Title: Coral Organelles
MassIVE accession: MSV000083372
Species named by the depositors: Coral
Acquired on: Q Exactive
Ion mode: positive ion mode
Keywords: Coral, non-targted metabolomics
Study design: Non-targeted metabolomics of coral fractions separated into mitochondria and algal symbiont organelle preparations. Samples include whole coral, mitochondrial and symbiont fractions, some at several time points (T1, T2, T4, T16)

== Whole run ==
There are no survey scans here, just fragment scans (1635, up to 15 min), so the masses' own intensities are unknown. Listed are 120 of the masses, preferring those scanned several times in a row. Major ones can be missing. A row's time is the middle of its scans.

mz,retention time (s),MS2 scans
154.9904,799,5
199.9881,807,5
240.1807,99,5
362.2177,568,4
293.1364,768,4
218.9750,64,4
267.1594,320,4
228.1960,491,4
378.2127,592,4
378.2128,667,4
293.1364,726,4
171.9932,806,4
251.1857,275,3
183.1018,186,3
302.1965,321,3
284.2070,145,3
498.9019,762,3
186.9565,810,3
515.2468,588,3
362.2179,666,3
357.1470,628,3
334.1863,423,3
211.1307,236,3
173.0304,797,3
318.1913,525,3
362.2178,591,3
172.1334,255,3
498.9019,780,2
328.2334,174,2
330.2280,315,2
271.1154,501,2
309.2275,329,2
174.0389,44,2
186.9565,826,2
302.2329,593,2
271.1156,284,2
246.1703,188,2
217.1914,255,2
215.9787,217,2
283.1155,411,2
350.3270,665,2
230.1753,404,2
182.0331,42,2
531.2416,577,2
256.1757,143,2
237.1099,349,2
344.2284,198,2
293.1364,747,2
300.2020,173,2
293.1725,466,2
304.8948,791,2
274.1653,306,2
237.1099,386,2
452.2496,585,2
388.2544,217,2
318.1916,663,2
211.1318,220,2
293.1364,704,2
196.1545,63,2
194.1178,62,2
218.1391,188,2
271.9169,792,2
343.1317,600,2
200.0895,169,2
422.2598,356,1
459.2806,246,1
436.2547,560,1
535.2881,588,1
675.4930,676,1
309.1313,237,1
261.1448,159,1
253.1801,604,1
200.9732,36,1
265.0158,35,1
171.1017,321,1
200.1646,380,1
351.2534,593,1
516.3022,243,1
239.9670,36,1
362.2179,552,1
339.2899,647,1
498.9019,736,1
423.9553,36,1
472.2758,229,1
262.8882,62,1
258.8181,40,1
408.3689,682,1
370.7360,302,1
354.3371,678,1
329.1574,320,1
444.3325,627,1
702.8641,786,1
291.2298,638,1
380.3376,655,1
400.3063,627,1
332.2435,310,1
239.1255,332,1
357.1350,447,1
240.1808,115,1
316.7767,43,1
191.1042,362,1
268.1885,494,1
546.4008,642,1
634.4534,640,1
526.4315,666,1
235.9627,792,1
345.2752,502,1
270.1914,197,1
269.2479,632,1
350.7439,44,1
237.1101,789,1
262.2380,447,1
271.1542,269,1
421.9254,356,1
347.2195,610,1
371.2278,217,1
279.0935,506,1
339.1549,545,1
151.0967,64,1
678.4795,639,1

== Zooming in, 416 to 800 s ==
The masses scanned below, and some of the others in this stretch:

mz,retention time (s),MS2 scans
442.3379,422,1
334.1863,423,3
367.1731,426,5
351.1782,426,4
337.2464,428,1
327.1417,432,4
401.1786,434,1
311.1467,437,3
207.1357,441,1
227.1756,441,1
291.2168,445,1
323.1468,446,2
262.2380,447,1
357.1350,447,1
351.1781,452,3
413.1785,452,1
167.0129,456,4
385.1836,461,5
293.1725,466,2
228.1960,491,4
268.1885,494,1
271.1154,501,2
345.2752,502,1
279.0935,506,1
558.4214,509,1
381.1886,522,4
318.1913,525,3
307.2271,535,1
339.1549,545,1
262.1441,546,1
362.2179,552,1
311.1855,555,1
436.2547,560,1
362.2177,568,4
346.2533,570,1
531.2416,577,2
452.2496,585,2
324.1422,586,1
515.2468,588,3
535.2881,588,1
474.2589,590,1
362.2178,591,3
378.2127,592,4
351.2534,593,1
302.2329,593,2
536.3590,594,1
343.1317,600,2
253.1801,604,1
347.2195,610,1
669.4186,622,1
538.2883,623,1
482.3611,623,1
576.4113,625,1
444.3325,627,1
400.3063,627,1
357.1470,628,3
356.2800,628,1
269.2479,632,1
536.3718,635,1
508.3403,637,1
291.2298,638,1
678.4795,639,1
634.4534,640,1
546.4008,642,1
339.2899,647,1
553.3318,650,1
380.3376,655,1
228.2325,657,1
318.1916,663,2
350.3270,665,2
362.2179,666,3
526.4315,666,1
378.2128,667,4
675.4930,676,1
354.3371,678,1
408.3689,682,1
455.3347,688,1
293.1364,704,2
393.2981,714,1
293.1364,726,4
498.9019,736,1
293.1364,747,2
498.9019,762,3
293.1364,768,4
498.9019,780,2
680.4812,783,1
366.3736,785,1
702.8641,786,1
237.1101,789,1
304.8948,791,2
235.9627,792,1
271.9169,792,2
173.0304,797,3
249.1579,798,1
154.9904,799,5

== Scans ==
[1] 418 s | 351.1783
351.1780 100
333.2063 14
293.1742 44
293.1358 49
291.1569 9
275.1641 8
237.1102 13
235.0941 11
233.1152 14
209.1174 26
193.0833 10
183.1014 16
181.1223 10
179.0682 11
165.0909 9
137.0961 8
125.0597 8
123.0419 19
C17H28NaO6+; most likely C17H28O6 as [M+Na]+. No structure assigned.
Fragment ions: 125.0597: C7H9O2+ | 137.0961: C9H13O+ | 165.0909: C10H13O2+ | 179.0682: C8H12NaO3+ | 181.1223: C11H17O2+ | 183.1014: C10H15O3+ | 193.0833: C9H14NaO3+ | 209.1174: C12H17O3+ | 233.1152: C12H18NaO3+ | 235.0941: C11H16NaO4+ | 237.1102: C11H18NaO4+ | 275.1641: C17H23O3+ | 291.1569: C15H24NaO4+ loss of C2H4O2 | 293.1358: C14H22NaO5+ loss of C3H6O | 293.1742: C17H25O4+ | 351.1780: C17H28NaO6+ (precursor)

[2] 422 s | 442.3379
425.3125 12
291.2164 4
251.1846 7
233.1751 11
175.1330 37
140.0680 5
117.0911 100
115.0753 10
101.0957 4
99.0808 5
Likely PPG (7), CC(O)COC(C)COC(C)COC(C)COC(C)COC(C)COC(C)CO (C21H44O8, [M+NH4]+). Class: Organooxygen compounds.
Fragment ions: 99.0808: C6H11O+ | 101.0957: C6H13O+ | 115.0753: C6H11O2+ | 117.0911: C6H13O2+ | 175.1330: C9H19O3+ | 233.1751: C12H25O4+ | 251.1846: C12H27O5+ | 425.3125: C21H45O8+ loss of NH3
Chance of each structure for C21H44O8 [M+NH4]+: PPG (7), CC(O)COC(C)COC(C)COC(C)COC(C)COC(C)COC(C)CO, p=0.76 | CC(O)COCC(C)OCC(C)OCC(C)OCC(C)OCC(C)OCC(C)O, p=0.04 | none of these, p=0.20

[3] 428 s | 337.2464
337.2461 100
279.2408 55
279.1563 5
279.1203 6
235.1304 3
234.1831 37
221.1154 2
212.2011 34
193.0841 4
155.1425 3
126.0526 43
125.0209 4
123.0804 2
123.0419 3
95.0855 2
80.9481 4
Likely 2-[3-(decanoylamino)propyl-dimethylazaniumyl]acetate, CCCCCCCCCC(=O)NCCC[N+](C)(C)CC(=O)[O-] (C17H34N2O3, [M+Na]+).
Fragment ions: 125.0209: C4H6NaO3+ | 126.0526: C4H9NNaO2+ | 155.1425: C10H19O+ (piece *C(=O)CCCCCCCCC) | 193.0841: C9H14NaO3+ | 212.2011: C13H26NO+ (piece *CCCNC(=O)CCCCCCCCC) | 234.1831: C13H25NNaO+ | 235.1304: C12H20NaO3+ | 279.2408: C15H32N2NaO+ (piece *[N+](C)(C)CCCNC(=O)CCCCCCCCC) | 337.2461: C17H34N2NaO3+ (precursor)
Chance of each structure for C17H34N2O3 [M+Na]+: 2-[3-(decanoylamino)propyl-dimethylazaniumyl]acetate, CCCCCCCCCC(=O)NCCC[N+](C)(C)CC(=O)[O-], p=0.71 | none of these, p=0.29

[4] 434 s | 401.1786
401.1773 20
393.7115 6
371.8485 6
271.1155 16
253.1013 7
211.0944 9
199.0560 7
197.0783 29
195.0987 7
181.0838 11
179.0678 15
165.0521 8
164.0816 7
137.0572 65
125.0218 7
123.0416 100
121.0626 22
C17H30NaO9+; most likely C17H30O9 as [M+Na]+. No structure assigned. This scan alone may not settle the call.
Fragment ions: 121.0626: C6H10NaO+ | 125.0218: C4H6NaO3+ | 137.0572: C6H10NaO2+ | 165.0521: C7H10NaO3+ | 179.0678: C8H12NaO3+ | 181.0838: C8H14NaO3+ | 195.0987: C9H16NaO3+ | 197.0783: C8H14NaO4+ | 211.0944: C9H16NaO4+ | 271.1155: C11H20NaO6+ | 401.1773: C17H30NaO9+ (precursor)

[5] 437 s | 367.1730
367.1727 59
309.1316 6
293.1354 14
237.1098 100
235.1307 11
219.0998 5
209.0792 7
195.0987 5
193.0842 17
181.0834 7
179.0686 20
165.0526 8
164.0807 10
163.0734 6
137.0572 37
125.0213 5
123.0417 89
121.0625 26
C17H28NaO7+; most likely C17H28O7 as [M+Na]+. No structure assigned.
Fragment ions: 121.0625: C6H10NaO+ | 125.0213: C4H6NaO3+ | 137.0572: C6H10NaO2+ | 163.0734: C8H12NaO2+ | 165.0526: C7H10NaO3+ | 179.0686: C8H12NaO3+ | 181.0834: C8H14NaO3+ | 193.0842: C9H14NaO3+ | 195.0987: C9H16NaO3+ | 209.0792: C9H14NaO4+ | 219.0998: C11H16NaO3+ | 235.1307: C12H20NaO3+ | 237.1098: C11H18NaO4+ | 293.1354: C14H22NaO5+ loss of C3H6O2 | 309.1316: C14H22NaO6+ loss of C3H6O | 367.1727: C17H28NaO7+ (precursor)

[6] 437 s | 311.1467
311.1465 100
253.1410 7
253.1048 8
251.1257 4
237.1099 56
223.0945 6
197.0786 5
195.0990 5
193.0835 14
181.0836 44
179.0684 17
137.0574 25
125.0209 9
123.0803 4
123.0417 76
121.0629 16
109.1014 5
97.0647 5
C14H24NaO6+; most likely C14H24O6 as [M+Na]+. No structure assigned.
Fragment ions: 97.0647: C6H9O+ | 109.1014: C8H13+ | 121.0629: C6H10NaO+ | 125.0209: C4H6NaO3+ | 137.0574: C6H10NaO2+ | 179.0684: C8H12NaO3+ | 181.0836: C8H14NaO3+ | 193.0835: C9H14NaO3+ | 195.0990: C9H16NaO3+ | 197.0786: C8H14NaO4+ | 223.0945: C10H16NaO4+ loss of C4H8O2 | 237.1099: C11H18NaO4+ loss of C3H6O2 | 251.1257: C12H20NaO4+ loss of C2H4O2 | 253.1048: C11H18NaO5+ loss of C3H6O | 253.1410: C12H22NaO4+ loss of C2H2O2 | 311.1465: C14H24NaO6+ (precursor)

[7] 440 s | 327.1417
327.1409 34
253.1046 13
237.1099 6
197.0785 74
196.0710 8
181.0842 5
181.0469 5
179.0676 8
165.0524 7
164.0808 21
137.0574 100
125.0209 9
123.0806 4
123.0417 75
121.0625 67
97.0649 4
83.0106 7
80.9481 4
C14H24NaO7+; most likely C14H24O7 as [M+Na]+. No structure assigned.
Fragment ions: 83.0106: C2H4NaO2+ | 97.0649: C6H9O+ | 121.0625: C6H10NaO+ | 125.0209: C4H6NaO3+ | 137.0574: C6H10NaO2+ | 165.0524: C7H10NaO3+ | 179.0676: C8H12NaO3+ | 181.0469: C7H10NaO4+ | 181.0842: C8H14NaO3+ | 197.0785: C8H14NaO4+ | 237.1099: C11H18NaO4+ loss of C3H6O3 | 253.1046: C11H18NaO5+ loss of C3H6O2 | 327.1409: C14H24NaO7+ (precursor)

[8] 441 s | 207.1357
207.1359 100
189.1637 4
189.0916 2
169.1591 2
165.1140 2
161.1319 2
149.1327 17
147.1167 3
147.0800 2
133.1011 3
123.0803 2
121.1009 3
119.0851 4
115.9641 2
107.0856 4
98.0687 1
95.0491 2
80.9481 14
Best ion formula, uncertain: C11H20NaO2+.
Fragment ions: 95.0491: C6H7O+ | 107.0856: C8H11+ | 119.0851: C9H11+ | 121.1009: C9H13+ | 133.1011: C10H13+ | 147.1167: C11H15+ | 149.1327: C11H17+ | 207.1359: C11H20NaO2+ (precursor)

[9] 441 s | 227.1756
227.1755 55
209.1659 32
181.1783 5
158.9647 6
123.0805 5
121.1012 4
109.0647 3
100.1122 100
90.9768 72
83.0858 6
C12H23N2O2+; most likely C12H22N2O2 as [M+H]+. No structure assigned.
Fragment ions: 83.0858: C6H11+ | 100.1122: C6H14N+ | 209.1659: C12H21N2O+ loss of H2O | 227.1755: C12H23N2O2+ (precursor)
Chance of each structure for C12H22N2O2 [M+H]+: 1,8-diazacyclotetradecane-2,7-dione, O=C1CCCCC(=O)NCCCCCCN1, p=0.54 | none of these, p=0.46

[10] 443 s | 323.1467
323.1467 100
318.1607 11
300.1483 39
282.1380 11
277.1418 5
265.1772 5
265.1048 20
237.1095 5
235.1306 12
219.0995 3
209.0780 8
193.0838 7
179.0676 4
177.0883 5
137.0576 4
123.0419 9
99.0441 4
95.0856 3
Best ion formula, uncertain: C15H24NaO6+.
Fragment ions: 95.0856: C7H11+ | 99.0441: C5H7O2+ | 137.0576: C6H10NaO2+ | 177.0883: C9H14NaO2+ | 179.0676: C8H12NaO3+ | 193.0838: C9H14NaO3+ | 209.0780: C9H14NaO4+ | 219.0995: C11H16NaO3+ | 235.1306: C12H20NaO3+ loss of C3H4O3 | 237.1095: C11H18NaO4+ loss of C4H6O2 | 265.1048: C12H18NaO5+ loss of C3H6O | 277.1418: C14H22NaO4+ loss of CH2O2 | 323.1467: C15H24NaO6+ (precursor)

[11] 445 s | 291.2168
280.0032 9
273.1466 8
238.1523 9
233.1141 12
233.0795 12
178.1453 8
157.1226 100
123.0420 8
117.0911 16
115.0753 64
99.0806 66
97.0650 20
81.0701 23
C15H31O5+; most likely C15H30O5 as [M+H]+. No structure assigned.
Fragment ions: 81.0701: C6H9+ | 97.0650: C6H9O+ | 99.0806: C6H11O+ | 115.0753: C6H11O2+ | 117.0911: C6H13O2+ | 157.1226: C9H17O2+

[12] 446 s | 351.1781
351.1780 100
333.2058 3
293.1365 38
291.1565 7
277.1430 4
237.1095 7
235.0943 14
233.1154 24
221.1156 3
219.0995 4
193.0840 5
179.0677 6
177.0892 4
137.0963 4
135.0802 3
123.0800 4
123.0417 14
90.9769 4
C17H28NaO6+; most likely C17H28O6 as [M+Na]+. No structure assigned.
Fragment ions: 135.0802: C9H11O+ | 137.0963: C9H13O+ | 177.0892: C9H14NaO2+ | 179.0677: C8H12NaO3+ | 193.0840: C9H14NaO3+ | 219.0995: C11H16NaO3+ | 221.1156: C11H18NaO3+ | 233.1154: C12H18NaO3+ | 235.0943: C11H16NaO4+ | 237.1095: C11H18NaO4+ | 277.1430: C16H21O4+ | 291.1565: C15H24NaO4+ loss of C2H4O2 | 293.1365: C14H22NaO5+ loss of C3H6O | 351.1780: C17H28NaO6+ (precursor)

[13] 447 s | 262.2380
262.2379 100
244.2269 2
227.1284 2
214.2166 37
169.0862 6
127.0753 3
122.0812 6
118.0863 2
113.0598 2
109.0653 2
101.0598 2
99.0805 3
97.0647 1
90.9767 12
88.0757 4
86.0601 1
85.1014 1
Best ion formula, uncertain: C14H32NO3+.
Fragment ions: 88.0757: C4H10NO+ | 99.0805: C6H11O+ | 101.0598: C5H9O2+ | 109.0653: C7H9O+ | 113.0598: C6H9O2+ | 118.0863: C5H12NO2+ | 122.0812: C4H12NO3+ | 127.0753: C7H11O2+ | 214.2166: C13H28NO+ loss of CH4O2 | 244.2269: C14H30NO2+ loss of H2O | 262.2379: C14H32NO3+ (precursor)
Chance of each structure for C14H32NO3 [M]+: CCCCCCCCCC[N+](O)(CCO)CCO (in silico), p=0.14 | none of these, p=0.86

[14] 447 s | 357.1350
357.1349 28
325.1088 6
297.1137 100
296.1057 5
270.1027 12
Best formula C21H16N4O2 as [M+H]+; not identified further.
Fragment ions: 270.1027: C18H12N3+ loss of C3H5NO2 | 297.1137: C19H13N4+ loss of C2H4O2 | 325.1088: C20H13N4O+ loss of CH4O | 357.1349: C21H17N4O2+ (precursor)

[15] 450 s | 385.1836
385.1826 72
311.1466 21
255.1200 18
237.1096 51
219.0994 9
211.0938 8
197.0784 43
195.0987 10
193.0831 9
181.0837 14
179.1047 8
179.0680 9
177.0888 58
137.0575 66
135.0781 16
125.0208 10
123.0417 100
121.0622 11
Best ion formula, uncertain: C17H30NaO8+. This ion alone may not settle the call.
Fragment ions: 121.0622: C6H10NaO+ | 125.0208: C4H6NaO3+ | 135.0781: C7H12NaO+ | 137.0575: C6H10NaO2+ | 177.0888: C9H14NaO2+ | 179.0680: C8H12NaO3+ | 179.1047: C9H16NaO2+ | 181.0837: C8H14NaO3+ | 193.0831: C9H14NaO3+ | 195.0987: C9H16NaO3+ | 197.0784: C8H14NaO4+ | 211.0938: C9H16NaO4+ | 219.0994: C11H16NaO3+ | 237.1096: C11H18NaO4+ | 255.1200: C11H20NaO5+ | 311.1466: C14H24NaO6+ loss of C3H6O2 | 385.1826: C17H30NaO8+ (precursor)

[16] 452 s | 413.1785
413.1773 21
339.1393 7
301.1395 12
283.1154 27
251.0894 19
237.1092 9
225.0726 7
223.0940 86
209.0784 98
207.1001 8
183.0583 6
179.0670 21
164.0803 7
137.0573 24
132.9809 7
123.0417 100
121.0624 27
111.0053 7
Best ion formula, uncertain: C18H30NaO9+.
Fragment ions: 111.0053: C3H4NaO3+ | 121.0624: C6H10NaO+ | 137.0573: C6H10NaO2+ | 207.1001: C10H16NaO3+ | 209.0784: C9H14NaO4+ | 223.0940: C10H16NaO4+ | 225.0726: C9H14NaO5+ | 237.1092: C11H18NaO4+ | 251.0894: C11H16NaO5+ | 283.1154: C12H20NaO6+ | 413.1773: C18H30NaO9+ (precursor)

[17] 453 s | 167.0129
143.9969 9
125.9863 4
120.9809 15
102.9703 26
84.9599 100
Reads as inorganic or metal-containing ion.

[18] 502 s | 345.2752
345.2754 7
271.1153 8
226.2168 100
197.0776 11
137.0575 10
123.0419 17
Formula candidates: C18H37N2O4+, score 0.37. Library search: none.

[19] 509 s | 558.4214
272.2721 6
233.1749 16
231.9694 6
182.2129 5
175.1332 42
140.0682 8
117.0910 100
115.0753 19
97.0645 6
Tentatively PPG (9), CC(O)COC(C)COC(C)COC(C)COC(C)COC(C)COC(C)COC(C)COC(C)CO (C27H56O10, [M+NH4]+). Class: Organooxygen compounds.
Fragment ions: 97.0645: C6H9O+ | 115.0753: C6H11O2+ | 117.0910: C6H13O2+ | 175.1332: C9H19O3+ | 233.1749: C12H25O4+
Chance of each structure for C27H56O10 [M+NH4]+: PPG (9), CC(O)COC(C)COC(C)COC(C)COC(C)COC(C)COC(C)COC(C)COC(C)CO, p=0.66 | none of these, p=0.34

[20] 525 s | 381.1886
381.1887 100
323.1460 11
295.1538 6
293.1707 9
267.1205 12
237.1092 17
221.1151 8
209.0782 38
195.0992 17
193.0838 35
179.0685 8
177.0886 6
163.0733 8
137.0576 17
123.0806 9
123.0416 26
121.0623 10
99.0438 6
C18H30NaO7+; most likely C18H30O7 as [M+Na]+. No structure assigned. This scan alone may not settle the call.
Fragment ions: 99.0438: C5H7O2+ | 121.0623: C6H10NaO+ | 137.0576: C6H10NaO2+ | 163.0733: C8H12NaO2+ | 177.0886: C9H14NaO2+ | 179.0685: C8H12NaO3+ | 193.0838: C9H14NaO3+ | 195.0992: C9H16NaO3+ | 209.0782: C9H14NaO4+ | 221.1151: C11H18NaO3+ | 237.1092: C11H18NaO4+ | 267.1205: C12H20NaO5+ | 295.1538: C16H23O5+ | 323.1460: C15H24NaO6+ loss of C3H6O | 381.1887: C18H30NaO7+ (precursor)

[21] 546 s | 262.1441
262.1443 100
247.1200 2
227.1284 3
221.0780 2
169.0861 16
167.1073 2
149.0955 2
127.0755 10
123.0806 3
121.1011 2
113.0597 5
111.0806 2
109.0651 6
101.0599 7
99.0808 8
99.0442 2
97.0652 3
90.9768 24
Best ion formula, uncertain: C15H20NO3+.
Fragment ions: 97.0652: C6H9O+ | 99.0442: C5H7O2+ | 99.0808: C6H11O+ | 101.0599: C5H9O2+ | 109.0651: C7H9O+ | 111.0806: C7H11O+ | 113.0597: C6H9O2+ | 121.1011: C9H13+ | 127.0755: C7H11O2+ | 149.0955: C10H13O+ | 167.1073: C10H15O2+ loss of C5H5NO | 169.0861: C9H13O3+ loss of C6H7N | 262.1443: C15H20NO3+ (precursor)

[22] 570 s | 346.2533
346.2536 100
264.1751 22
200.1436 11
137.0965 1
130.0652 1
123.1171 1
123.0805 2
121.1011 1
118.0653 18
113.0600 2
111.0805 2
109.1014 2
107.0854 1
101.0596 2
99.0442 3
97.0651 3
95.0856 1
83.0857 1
Formula candidates: C25H32N+, score 0.51. If C25H32N+: assigned ions: 264.1751 C19H22N+, 200.1436 C14H18N+, 130.0652 C9H8N+, 123.1171 C9H15+, 121.1011 C9H13+, 118.0653 C8H8N+, 109.1014 C8H13+, 107.0854 C8H11+, 95.0856 C7H11+, 83.0857 C6H11+. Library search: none.

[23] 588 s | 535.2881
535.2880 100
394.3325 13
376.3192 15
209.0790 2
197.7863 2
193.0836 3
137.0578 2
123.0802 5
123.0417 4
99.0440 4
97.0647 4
Best ion formula, uncertain: C27H44NaO9+.

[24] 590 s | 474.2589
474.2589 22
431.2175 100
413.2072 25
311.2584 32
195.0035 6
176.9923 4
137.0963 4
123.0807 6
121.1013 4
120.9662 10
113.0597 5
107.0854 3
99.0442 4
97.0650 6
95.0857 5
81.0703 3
C21H42NNaO7P+; most likely C21H42NO7P as [M+Na]+. No structure assigned. Class: Glycerophospholipids.
Fragment ions: 95.0857: C7H11+ | 97.0650: C6H9O+ | 113.0597: C6H9O2+ | 176.9923: C3H7NaO5P+ | 195.0035: C3H9NaO6P+ | 311.2584: C19H35O3+ | 413.2072: C19H35NaO6P+ loss of C2H7NO | 431.2175: C19H37NaO7P+ loss of C2H5N | 474.2589: C21H42NNaO7P+ (precursor)

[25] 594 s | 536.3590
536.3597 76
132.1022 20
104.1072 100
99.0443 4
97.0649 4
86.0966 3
Formula candidates: C30H50NO7+, score 0.88. If C30H50NO7+: peaks explained: 132.1022 C6H14NO2+, 104.1072 C5H14NO+, 97.0649 C6H9O+. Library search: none.

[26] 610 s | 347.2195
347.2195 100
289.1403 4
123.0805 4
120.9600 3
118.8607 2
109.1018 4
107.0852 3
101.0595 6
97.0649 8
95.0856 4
C19H32NaO4+; most likely C19H32O4 as [M+Na]+. No structure assigned. This ion alone may not settle the call.
Fragment ions: 95.0856: C7H11+ | 97.0649: C6H9O+ | 101.0595: C5H9O2+ | 107.0852: C8H11+ | 109.1018: C8H13+ | 347.2195: C19H32NaO4+ (precursor)

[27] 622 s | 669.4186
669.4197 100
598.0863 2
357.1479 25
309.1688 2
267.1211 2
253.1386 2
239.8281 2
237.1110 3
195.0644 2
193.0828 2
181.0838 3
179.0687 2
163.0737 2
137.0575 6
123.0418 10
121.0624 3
The ion is C34H62NaO11+. This ion alone may not settle the call.

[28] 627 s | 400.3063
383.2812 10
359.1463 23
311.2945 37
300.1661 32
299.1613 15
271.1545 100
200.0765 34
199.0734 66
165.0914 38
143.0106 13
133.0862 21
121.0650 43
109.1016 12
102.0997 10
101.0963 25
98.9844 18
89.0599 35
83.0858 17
[M+NH4]+ of C22H38O5; a weak lead is Triton X-45(n=4), CC(C)(C)CC(C)(C)c1ccc(OCCOCCOCCOCCO)cc1 or something close to it.
Fragment ions: 83.0858: C6H11+ | 101.0963: C6H13O+ | 109.1016: C8H13+ | 121.0650: C8H9O+ | 165.0914: C10H13O2+ | 271.1545: C14H23O5+ | 311.2945: C20H39O2+ loss of C2H3NO3
Chance of each structure for C22H38O5 [M+NH4]+: Triton X-45(n=4), CC(C)(C)CC(C)(C)c1ccc(OCCOCCOCCOCCO)cc1, p=0.35 | none of these, p=0.65

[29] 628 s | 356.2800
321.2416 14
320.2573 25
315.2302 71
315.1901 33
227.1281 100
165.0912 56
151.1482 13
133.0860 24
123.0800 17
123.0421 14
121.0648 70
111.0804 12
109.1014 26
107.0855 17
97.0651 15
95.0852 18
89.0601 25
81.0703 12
C20H38NO4+; most likely C20H34O4 as [M+NH4]+. No structure assigned.
Fragment ions: 81.0703: C6H9+ | 95.0852: C7H11+ | 97.0651: C6H9O+ | 107.0855: C8H11+ | 109.1014: C8H13+ | 111.0804: C7H11O+ | 121.0648: C8H9O+ | 151.1482: C11H19+ | 165.0912: C10H13O2+ | 227.1281: C12H19O4+
Chance of each structure for C20H34O4 [M+NH4]+: aphidicolin, CC1(CO)C(O)CCC2(C)C1CCC1CC3CC12CCC3(O)CO, p=0.17 | CC1(C)C2CCC1(C)C(O)(OOC1(O)CC3CCC1(C)C3(C)C)C2, p=0.03 | none of these, p=0.80

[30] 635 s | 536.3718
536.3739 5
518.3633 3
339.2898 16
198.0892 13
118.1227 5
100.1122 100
Likely the lipid LPC 19:1 (C27H54NO7P, [M+H]+).
Fragment ions: 100.1122: C6H14N+ | 118.1227: C6H16NO+ | 198.0892: C6H17NO4P+ | 339.2898: C21H39O3+ | 536.3739: C27H55NO7P+ (precursor)

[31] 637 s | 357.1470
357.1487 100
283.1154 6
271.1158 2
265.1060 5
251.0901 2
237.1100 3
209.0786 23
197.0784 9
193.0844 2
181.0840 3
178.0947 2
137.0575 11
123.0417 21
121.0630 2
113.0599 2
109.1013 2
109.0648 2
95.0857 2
Small ions: 113.0599 C6H9O2+, 109.1013 C8H13+, 109.0648 C7H9O+, 95.0857 C7H11+. Formula: undetermined. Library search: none.

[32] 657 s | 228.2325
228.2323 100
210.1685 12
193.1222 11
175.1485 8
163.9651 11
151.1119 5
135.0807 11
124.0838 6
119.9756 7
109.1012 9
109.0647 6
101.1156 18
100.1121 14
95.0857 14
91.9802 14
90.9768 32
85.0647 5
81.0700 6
Best ion formula, uncertain: C14H30NO+. The call may need more than this one scan.

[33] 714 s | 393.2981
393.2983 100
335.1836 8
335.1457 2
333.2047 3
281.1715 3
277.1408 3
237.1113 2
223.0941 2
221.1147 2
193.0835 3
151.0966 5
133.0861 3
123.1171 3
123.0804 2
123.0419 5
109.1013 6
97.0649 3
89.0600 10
Small ions: 151.0966 C6H15O4+, 133.0861 C6H13O3+, 123.1171 C9H15+, 109.1013 C8H13+, 97.0649 C6H9O+, 89.0600 C4H9O2+. Often a marker: 133.0861 (polyethylene glycol unit), 89.0600 (polyethylene glycol unit); isomers are possible. Formula: undetermined. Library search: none.

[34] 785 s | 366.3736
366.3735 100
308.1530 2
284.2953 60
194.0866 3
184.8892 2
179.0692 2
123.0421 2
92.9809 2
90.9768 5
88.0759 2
Best ion formula, uncertain: C24H48NO+.
Fragment ions: 88.0759: C4H10NO+ | 284.2953: C18H38NO+ loss of C6H10 | 366.3735: C24H48NO+ (precursor)
Chance of each structure for C24H47NO [M+H]+: N-cyclohexyloctadecanamide, CCCCCCCCCCCCCCCCCC(=O)NC1CCCCC1, p=0.11 | none of these, p=0.89

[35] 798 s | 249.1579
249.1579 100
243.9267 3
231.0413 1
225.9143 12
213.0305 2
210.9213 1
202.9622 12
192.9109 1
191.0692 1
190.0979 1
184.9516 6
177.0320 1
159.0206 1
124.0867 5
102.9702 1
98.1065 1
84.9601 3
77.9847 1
The ion is C12H22N2NaO2+. This ion alone may not settle the call.

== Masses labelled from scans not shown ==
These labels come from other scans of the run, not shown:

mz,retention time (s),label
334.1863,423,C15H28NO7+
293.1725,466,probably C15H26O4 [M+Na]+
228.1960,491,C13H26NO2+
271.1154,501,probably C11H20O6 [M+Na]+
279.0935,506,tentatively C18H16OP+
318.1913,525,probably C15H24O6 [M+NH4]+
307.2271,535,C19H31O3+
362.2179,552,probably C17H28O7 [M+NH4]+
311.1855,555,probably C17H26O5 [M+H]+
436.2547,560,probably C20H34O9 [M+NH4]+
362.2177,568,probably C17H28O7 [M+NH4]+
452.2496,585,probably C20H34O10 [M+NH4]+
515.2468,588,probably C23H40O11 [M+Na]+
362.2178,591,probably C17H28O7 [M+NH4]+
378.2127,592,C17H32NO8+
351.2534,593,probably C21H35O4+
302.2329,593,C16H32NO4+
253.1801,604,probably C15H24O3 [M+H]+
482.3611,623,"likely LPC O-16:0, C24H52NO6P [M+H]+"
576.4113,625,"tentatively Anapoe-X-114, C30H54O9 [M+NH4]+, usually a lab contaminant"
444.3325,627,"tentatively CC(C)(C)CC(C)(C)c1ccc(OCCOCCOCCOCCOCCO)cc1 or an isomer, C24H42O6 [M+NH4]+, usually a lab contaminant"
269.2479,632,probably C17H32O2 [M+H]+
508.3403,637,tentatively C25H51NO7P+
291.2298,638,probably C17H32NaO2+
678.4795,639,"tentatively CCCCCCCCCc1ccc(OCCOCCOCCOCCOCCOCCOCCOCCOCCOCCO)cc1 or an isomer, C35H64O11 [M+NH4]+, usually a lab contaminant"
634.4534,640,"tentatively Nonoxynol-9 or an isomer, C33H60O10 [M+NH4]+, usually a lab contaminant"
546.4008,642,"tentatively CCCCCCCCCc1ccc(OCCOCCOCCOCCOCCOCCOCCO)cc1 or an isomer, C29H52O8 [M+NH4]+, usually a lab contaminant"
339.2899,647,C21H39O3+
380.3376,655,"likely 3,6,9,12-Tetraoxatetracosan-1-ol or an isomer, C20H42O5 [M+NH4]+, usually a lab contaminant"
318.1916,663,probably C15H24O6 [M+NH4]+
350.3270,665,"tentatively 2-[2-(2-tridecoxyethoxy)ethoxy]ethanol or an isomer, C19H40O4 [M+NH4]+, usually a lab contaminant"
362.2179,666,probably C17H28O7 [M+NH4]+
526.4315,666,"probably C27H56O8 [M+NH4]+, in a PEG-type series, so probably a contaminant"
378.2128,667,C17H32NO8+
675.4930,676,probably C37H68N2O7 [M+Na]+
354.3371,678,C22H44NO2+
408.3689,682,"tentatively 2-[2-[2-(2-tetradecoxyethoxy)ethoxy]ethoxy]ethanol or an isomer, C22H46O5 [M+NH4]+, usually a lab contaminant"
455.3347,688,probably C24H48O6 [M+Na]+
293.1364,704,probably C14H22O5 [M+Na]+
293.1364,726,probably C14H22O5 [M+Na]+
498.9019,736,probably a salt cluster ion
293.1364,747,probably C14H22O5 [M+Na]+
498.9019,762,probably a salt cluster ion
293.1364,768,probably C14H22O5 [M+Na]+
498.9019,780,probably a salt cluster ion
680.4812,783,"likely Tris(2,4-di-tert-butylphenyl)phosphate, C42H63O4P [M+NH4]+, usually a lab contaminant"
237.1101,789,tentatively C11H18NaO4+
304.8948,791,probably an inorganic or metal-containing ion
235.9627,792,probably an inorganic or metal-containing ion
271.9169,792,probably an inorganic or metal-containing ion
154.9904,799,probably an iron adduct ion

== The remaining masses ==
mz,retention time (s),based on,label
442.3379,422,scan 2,"likely PPG (7), C21H44O8 [M+NH4]+, usually a lab contaminant"
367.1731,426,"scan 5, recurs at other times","probably C17H28O7 [M+Na]+ (perhaps background, or a peak's tail)"
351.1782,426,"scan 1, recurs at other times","probably C17H28O6 [M+Na]+ (perhaps background, or a peak's tail)"
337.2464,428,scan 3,"likely 2-[3-(decanoylamino)propyl-dimethylazaniumyl]acetate, C17H34N2O3 [M+Na]+, usually a lab contaminant"
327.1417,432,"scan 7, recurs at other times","probably C14H24O7 [M+Na]+ (perhaps background, or a peak's tail)"
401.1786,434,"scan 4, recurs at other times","probably C17H30O9 [M+Na]+ (perhaps background, or a peak's tail)"
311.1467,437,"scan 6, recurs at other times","probably C14H24O6 [M+Na]+ (perhaps background, or a peak's tail)"
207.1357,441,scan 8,tentatively C11H20NaO2+
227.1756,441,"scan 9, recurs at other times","probably C12H22N2O2 [M+H]+ (perhaps background, or a peak's tail)"
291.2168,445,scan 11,probably C15H30O5 [M+H]+
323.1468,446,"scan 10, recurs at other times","tentatively C15H24NaO6+ (perhaps background, or a peak's tail)"
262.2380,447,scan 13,tentatively C14H32NO3+
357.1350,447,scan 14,probably C21H16N4O2 [M+H]+
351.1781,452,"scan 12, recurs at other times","probably C17H28O6 [M+Na]+ (perhaps background, or a peak's tail)"
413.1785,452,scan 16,tentatively C18H30NaO9+
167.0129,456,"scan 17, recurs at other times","probably an inorganic or metal-containing ion (perhaps background, or a peak's tail)"
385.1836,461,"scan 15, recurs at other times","tentatively C17H30NaO8+ (perhaps background, or a peak's tail)"
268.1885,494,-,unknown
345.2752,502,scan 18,unknown
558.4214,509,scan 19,"tentatively PPG (9), C27H56O10 [M+NH4]+, usually a lab contaminant"
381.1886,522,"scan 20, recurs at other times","probably C18H30O7 [M+Na]+ (perhaps background, or a peak's tail)"
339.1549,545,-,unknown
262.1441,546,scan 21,tentatively C15H20NO3+
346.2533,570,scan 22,unknown
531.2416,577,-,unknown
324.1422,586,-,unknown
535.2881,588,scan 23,tentatively C27H44NaO9+
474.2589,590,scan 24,probably C21H42NO7P [M+Na]+
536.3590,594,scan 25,unknown
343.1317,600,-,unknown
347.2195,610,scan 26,probably C19H32O4 [M+Na]+
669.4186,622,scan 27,probably C34H62NaO11+
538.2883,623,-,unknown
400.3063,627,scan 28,"tentatively Triton X-45(n=4) or an isomer, C22H38O5 [M+NH4]+, usually a lab contaminant"
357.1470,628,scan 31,unknown
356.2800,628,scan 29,probably C20H34O4 [M+NH4]+
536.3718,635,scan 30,"likely LPC 19:1, C27H54NO7P [M+H]+"
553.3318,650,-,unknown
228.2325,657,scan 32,tentatively C14H30NO+
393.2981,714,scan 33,unknown
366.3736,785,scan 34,tentatively C24H48NO+
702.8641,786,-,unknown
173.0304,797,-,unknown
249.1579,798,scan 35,probably C12H22N2NaO2+